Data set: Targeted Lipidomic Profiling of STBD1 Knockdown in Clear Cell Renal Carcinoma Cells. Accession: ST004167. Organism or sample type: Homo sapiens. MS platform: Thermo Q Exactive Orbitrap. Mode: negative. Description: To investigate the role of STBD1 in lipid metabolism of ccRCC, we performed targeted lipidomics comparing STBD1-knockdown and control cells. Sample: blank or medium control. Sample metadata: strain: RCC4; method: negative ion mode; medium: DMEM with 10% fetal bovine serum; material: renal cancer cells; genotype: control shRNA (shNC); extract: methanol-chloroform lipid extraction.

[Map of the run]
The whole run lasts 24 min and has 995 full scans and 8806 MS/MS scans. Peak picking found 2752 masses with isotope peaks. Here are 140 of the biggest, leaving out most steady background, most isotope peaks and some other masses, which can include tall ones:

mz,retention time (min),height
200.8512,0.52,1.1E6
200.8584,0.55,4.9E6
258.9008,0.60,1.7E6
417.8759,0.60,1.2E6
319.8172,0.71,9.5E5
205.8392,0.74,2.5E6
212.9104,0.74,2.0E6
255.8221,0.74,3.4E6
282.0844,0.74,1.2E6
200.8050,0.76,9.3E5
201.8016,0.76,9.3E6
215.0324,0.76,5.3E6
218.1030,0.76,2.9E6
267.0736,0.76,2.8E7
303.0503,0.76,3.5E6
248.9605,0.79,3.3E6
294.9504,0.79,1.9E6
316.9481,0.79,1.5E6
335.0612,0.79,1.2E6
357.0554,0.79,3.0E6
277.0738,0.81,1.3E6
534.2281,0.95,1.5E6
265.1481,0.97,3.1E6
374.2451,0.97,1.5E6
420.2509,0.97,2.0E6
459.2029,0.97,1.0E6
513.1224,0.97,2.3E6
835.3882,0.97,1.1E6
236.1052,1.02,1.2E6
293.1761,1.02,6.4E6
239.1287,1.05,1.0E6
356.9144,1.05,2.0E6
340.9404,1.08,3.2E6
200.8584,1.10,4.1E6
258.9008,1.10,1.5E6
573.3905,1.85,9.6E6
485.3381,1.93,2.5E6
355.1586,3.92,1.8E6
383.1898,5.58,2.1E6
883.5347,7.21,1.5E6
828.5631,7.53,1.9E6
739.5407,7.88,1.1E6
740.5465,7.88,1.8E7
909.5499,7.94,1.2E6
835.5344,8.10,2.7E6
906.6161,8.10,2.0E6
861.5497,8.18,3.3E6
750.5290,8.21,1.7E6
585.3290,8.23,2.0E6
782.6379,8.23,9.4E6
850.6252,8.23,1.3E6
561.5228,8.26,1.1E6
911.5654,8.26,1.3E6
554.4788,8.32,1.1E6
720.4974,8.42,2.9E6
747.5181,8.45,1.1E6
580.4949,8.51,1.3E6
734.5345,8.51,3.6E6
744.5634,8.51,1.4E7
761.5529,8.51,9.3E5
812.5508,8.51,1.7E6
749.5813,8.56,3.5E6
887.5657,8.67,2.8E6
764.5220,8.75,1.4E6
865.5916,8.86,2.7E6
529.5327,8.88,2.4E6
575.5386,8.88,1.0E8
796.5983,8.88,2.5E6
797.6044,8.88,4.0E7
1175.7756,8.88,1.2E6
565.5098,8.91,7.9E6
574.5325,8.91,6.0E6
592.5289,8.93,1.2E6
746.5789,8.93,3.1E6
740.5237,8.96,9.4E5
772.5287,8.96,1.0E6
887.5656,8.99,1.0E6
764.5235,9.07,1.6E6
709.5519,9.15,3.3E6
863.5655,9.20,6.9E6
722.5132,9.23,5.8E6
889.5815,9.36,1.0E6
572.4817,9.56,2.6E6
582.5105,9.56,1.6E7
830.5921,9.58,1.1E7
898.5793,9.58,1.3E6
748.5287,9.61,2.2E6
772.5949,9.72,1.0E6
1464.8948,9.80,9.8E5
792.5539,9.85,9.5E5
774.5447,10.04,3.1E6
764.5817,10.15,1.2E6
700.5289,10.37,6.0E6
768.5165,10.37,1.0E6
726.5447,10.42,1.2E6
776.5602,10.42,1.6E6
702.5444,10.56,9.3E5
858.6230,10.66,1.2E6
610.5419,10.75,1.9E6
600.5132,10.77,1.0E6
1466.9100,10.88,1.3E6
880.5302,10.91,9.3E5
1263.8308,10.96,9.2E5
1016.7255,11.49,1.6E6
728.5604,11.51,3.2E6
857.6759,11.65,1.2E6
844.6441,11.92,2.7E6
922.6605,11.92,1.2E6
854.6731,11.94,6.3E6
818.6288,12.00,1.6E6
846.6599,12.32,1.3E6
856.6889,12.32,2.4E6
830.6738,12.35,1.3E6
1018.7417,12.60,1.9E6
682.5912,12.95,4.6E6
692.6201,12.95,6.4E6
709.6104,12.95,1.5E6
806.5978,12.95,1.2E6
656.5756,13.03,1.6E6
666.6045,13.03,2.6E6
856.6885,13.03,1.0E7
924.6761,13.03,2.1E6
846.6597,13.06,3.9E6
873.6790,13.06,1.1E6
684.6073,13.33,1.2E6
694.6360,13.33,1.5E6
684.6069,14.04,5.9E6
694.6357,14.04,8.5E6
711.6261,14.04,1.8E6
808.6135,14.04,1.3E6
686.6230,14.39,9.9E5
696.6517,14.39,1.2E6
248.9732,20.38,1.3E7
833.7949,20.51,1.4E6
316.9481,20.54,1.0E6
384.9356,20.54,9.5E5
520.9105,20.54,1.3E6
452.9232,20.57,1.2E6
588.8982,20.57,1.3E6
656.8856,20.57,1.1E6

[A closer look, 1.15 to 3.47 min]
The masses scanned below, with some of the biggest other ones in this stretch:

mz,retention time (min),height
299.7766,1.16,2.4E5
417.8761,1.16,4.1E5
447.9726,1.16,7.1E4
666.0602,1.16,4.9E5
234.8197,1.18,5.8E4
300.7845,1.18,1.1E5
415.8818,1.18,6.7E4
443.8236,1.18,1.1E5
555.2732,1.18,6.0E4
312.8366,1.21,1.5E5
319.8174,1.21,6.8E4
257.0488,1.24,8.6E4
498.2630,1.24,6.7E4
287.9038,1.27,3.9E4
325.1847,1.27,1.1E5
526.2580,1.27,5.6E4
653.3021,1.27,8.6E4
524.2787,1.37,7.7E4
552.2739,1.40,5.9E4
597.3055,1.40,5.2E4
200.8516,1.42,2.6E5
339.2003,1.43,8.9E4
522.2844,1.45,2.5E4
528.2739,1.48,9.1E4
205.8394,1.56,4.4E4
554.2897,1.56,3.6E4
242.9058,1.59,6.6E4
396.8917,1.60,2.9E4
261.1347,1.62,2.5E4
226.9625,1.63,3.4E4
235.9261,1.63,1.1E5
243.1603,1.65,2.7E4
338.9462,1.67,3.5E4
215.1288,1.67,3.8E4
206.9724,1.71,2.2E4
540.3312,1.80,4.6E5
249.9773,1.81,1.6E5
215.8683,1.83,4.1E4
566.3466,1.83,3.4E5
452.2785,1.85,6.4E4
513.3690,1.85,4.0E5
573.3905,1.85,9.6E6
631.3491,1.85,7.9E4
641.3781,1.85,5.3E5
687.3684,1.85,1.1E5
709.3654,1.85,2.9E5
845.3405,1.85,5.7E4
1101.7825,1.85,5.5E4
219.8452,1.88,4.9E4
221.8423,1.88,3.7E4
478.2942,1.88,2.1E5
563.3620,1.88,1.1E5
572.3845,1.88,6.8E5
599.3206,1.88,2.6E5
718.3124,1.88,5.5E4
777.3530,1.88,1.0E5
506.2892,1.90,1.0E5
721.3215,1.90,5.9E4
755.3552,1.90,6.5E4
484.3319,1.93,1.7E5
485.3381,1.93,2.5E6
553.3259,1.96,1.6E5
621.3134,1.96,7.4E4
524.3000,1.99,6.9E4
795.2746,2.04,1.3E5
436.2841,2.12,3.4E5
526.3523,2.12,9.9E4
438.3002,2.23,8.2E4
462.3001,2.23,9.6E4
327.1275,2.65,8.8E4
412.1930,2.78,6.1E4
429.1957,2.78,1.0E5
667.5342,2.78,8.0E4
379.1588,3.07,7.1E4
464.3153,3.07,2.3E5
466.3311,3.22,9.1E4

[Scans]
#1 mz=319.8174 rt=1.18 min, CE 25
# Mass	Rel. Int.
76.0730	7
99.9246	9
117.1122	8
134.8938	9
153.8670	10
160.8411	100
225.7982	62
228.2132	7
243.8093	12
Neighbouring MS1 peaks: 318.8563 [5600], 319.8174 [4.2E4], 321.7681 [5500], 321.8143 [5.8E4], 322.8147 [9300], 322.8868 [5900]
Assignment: Likely inorganic or metal-containing ion.

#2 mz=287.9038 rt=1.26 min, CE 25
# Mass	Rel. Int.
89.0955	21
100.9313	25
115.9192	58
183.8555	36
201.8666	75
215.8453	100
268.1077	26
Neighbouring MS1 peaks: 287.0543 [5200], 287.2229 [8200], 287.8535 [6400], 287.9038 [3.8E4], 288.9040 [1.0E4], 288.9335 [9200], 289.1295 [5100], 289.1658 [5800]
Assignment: Likely inorganic or metal-containing ion.

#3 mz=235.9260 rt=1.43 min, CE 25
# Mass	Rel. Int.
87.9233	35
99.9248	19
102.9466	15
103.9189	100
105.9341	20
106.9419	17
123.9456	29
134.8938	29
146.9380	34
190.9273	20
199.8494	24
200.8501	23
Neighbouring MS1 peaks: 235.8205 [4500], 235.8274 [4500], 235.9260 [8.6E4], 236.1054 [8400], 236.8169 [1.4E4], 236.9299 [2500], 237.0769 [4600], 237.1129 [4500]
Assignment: Likely inorganic or metal-containing ion.

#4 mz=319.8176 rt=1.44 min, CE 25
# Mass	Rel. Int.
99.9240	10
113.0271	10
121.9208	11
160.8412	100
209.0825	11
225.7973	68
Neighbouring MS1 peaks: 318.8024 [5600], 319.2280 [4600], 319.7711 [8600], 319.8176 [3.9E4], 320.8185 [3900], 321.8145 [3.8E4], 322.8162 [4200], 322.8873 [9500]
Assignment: Likely inorganic or metal-containing ion.

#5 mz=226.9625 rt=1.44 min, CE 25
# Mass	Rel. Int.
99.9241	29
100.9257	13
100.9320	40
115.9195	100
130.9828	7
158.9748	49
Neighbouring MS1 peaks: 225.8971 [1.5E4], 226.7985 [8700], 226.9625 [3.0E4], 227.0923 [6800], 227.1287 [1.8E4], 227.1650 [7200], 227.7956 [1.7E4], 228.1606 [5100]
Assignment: Likely inorganic or metal-containing ion. The spectrum may be mixed.

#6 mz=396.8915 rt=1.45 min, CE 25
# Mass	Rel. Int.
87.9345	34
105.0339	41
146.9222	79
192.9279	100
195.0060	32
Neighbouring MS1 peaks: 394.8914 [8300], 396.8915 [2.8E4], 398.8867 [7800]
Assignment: Likely inorganic or metal-containing ion.

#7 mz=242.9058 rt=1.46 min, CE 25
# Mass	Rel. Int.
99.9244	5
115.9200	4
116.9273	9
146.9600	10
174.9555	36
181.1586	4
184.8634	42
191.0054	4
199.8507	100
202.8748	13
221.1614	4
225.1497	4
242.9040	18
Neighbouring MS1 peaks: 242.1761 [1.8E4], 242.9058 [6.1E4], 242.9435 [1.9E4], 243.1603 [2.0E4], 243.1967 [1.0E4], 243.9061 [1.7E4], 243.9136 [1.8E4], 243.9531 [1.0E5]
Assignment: Likely inorganic or metal-containing ion. The spectrum may be mixed.

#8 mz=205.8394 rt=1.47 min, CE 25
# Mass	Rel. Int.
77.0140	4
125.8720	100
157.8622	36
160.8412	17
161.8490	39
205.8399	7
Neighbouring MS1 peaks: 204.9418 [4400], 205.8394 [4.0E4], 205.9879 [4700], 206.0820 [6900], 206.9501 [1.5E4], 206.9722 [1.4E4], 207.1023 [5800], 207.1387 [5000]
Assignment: Likely inorganic or metal-containing ion.

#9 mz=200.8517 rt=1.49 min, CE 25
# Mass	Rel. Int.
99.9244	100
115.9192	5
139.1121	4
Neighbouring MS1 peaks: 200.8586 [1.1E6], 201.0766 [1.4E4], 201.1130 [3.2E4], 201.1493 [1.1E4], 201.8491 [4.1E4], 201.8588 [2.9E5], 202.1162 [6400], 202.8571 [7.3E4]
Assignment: Likely inorganic or metal-containing ion. This scan alone may not settle the call. The spectrum may be mixed.

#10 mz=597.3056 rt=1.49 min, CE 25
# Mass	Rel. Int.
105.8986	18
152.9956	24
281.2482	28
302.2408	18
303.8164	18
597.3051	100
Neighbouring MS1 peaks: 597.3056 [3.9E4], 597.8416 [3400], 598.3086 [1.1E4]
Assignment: Ion formula probably C27H50O12P-. This scan alone may not settle the call.

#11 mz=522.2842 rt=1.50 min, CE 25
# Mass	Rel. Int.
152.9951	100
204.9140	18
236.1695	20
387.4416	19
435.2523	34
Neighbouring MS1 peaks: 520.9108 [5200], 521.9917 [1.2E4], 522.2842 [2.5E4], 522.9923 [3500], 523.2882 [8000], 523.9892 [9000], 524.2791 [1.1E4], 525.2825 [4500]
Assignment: Ion formula probably C24H45NO9P-. Likely class: Glycerophospholipids.
Annotated peaks: 152.9951 C3H6O5P-; 435.2523 C21H40O7P- loss of C3H5NO2

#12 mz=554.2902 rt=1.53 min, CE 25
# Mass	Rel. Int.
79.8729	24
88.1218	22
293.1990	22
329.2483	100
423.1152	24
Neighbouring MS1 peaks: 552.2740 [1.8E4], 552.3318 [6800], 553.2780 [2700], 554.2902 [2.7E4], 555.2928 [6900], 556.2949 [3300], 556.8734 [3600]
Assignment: Ranked ion formulas (unconfirmed): C28H45NO8P-, score 0.14.

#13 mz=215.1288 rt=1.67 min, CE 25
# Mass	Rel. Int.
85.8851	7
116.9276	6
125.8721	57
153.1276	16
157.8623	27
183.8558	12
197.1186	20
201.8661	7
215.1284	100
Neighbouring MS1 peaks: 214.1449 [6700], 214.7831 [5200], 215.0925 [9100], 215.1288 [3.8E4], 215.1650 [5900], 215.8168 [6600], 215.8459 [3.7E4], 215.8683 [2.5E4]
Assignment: Ion formula probably C11H19O4-. Another ion of the same compound would help confirm this.

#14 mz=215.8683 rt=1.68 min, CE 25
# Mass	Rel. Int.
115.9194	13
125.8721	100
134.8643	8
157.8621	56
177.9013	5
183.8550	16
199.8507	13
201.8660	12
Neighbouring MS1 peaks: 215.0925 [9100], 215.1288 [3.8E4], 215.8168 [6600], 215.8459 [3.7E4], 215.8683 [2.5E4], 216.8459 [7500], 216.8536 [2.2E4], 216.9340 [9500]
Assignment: Likely inorganic or metal-containing ion. The spectrum may be mixed.

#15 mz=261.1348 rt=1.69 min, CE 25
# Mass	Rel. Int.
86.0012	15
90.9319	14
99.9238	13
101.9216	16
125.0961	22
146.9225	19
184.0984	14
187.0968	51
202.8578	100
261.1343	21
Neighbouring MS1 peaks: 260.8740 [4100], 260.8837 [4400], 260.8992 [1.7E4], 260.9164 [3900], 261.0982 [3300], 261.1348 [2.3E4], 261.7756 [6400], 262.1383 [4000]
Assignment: Ion formula probably C12H21O6-. Much of the strong signal is not assigned to this ion. The spectrum may be mixed.

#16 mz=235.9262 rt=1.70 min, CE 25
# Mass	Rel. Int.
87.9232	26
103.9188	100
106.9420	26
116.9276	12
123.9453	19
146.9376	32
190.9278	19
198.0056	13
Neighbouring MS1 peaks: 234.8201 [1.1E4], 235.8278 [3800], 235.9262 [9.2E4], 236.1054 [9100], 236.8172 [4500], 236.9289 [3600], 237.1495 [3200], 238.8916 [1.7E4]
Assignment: Likely inorganic or metal-containing ion.

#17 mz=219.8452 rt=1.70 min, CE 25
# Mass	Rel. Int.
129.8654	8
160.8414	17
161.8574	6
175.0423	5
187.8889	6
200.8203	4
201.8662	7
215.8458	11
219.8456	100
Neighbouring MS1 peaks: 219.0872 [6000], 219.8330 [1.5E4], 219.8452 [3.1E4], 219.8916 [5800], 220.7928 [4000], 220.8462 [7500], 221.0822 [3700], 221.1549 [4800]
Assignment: Likely inorganic or metal-containing ion.

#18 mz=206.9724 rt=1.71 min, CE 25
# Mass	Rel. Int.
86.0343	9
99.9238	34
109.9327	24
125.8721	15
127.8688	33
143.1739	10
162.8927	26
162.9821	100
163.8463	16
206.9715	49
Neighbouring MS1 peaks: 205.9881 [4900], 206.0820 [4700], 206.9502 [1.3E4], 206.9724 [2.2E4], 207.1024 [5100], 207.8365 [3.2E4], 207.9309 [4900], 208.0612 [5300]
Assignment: Likely inorganic or metal-containing ion. The spectrum may be mixed.

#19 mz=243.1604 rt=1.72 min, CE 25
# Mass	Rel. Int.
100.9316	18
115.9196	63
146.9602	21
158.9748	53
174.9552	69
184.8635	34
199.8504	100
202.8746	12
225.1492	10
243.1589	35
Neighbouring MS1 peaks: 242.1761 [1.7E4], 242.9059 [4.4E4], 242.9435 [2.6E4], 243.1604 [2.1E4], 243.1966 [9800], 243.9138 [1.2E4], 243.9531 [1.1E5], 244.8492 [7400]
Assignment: Likely inorganic or metal-containing ion. The spectrum may be mixed.

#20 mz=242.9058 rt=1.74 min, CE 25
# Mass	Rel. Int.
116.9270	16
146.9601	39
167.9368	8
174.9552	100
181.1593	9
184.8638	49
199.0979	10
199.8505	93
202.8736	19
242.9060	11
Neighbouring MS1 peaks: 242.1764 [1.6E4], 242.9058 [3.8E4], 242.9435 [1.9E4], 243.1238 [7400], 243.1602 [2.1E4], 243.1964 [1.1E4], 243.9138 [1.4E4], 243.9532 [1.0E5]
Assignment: Likely inorganic or metal-containing ion. The spectrum may be mixed.

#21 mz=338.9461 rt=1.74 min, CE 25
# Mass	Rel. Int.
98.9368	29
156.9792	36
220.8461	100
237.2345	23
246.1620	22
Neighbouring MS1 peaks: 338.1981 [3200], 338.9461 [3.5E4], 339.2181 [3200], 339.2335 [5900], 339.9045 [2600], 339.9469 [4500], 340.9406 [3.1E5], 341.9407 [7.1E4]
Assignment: Likely inorganic or metal-containing ion.

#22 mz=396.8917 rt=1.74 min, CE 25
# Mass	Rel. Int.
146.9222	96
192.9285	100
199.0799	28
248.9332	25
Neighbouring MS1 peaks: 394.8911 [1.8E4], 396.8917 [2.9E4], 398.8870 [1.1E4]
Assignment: Likely inorganic or metal-containing ion.

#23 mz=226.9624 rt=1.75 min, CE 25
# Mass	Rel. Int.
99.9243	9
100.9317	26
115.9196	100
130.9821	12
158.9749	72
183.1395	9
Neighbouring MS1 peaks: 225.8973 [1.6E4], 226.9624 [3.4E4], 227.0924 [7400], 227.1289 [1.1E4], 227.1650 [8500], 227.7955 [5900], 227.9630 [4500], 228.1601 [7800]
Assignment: Likely inorganic or metal-containing ion.

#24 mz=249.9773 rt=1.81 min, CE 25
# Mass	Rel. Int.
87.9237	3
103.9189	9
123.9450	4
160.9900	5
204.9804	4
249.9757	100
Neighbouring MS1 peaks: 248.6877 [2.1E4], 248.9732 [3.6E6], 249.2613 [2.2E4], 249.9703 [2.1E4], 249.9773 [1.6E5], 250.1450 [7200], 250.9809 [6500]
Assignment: Likely inorganic or metal-containing ion.

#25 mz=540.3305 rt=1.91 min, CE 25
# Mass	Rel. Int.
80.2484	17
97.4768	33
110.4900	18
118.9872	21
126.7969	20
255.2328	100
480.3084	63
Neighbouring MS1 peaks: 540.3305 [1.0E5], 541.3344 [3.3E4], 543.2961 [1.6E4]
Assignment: Composition C25H51NO9P-; not identified further. Likely class: Glycerophospholipids.
Annotated peaks: 255.2328 C16H31O2-; 480.3084 C23H47NO7P- loss of C2H4O2

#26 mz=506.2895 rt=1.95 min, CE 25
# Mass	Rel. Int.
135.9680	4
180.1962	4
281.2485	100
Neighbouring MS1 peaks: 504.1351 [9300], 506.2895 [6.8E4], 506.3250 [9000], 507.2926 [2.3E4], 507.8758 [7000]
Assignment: Ion formula probably C24H45NO8P-. This scan alone may not settle the call.
Annotated peaks: 281.2485 C18H33O2-

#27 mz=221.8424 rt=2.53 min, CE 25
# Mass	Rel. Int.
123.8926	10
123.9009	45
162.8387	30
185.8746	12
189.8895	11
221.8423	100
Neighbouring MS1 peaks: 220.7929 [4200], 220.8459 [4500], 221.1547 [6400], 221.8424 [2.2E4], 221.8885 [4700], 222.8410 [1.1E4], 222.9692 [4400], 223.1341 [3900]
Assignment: Likely inorganic or metal-containing ion.

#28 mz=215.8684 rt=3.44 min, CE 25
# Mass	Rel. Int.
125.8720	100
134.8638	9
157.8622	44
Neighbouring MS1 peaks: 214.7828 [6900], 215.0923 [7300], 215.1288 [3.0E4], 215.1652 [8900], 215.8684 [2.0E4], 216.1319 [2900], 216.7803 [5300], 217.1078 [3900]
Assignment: Likely inorganic or metal-containing ion. This scan alone may not settle the call.

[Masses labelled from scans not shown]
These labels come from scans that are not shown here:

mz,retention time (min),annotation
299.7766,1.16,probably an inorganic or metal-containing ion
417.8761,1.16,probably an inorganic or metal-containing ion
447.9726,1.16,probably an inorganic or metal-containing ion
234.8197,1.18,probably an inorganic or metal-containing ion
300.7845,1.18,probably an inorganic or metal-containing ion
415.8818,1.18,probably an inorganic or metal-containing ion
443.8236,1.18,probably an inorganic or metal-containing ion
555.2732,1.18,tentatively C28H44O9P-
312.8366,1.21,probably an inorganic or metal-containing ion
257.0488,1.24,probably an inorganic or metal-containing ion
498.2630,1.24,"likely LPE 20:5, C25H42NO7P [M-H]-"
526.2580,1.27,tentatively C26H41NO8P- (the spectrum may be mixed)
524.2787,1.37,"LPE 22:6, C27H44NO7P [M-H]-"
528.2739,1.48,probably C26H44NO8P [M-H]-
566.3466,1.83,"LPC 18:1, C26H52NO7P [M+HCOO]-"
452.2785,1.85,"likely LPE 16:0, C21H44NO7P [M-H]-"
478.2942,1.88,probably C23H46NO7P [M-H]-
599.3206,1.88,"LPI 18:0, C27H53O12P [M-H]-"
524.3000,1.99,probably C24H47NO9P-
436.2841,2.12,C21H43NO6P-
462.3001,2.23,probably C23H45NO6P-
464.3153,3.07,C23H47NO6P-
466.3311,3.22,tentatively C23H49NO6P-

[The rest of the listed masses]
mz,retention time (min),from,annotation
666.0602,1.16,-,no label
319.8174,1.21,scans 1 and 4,probably an inorganic or metal-containing ion
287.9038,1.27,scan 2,probably an inorganic or metal-containing ion
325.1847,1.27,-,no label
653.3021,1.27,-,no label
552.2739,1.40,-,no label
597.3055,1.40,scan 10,tentatively C27H50O12P-
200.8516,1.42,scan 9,probably an inorganic or metal-containing ion
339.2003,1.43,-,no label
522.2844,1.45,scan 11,tentatively C24H45NO9P-
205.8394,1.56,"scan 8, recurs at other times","probably an inorganic or metal-containing ion (perhaps background, or a peak's tail)"
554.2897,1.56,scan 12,no label
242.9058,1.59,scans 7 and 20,probably an inorganic or metal-containing ion
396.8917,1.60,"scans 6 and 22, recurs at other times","probably an inorganic or metal-containing ion (perhaps background, or a peak's tail)"
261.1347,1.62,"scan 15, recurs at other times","tentatively C12H21O6- (the spectrum may be mixed) (perhaps background, or a peak's tail)"
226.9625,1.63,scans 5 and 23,probably an inorganic or metal-containing ion
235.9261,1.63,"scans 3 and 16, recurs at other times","probably an inorganic or metal-containing ion (perhaps background, or a peak's tail)"
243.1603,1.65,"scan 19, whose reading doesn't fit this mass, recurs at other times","no label (perhaps background, or a peak's tail)"
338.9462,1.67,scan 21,probably an inorganic or metal-containing ion
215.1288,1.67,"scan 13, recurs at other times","tentatively C11H19O4- (perhaps background, or a peak's tail)"
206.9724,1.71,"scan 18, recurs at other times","probably an inorganic or metal-containing ion (perhaps background, or a peak's tail)"
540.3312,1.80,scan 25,C25H51NO9P-
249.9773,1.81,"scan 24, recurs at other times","probably an inorganic or metal-containing ion (perhaps background, or a peak's tail)"
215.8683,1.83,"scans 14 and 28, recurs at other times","probably an inorganic or metal-containing ion (perhaps background, or a peak's tail)"
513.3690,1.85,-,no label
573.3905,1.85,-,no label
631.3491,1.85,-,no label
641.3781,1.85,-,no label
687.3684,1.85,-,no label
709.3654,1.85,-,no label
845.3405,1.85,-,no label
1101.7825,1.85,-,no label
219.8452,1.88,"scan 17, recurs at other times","probably an inorganic or metal-containing ion (perhaps background, or a peak's tail)"
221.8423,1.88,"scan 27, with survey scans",probably an isotope peak of 219.8452
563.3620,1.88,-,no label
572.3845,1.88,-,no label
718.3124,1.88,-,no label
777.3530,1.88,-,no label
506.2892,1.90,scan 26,tentatively C24H45NO8P-
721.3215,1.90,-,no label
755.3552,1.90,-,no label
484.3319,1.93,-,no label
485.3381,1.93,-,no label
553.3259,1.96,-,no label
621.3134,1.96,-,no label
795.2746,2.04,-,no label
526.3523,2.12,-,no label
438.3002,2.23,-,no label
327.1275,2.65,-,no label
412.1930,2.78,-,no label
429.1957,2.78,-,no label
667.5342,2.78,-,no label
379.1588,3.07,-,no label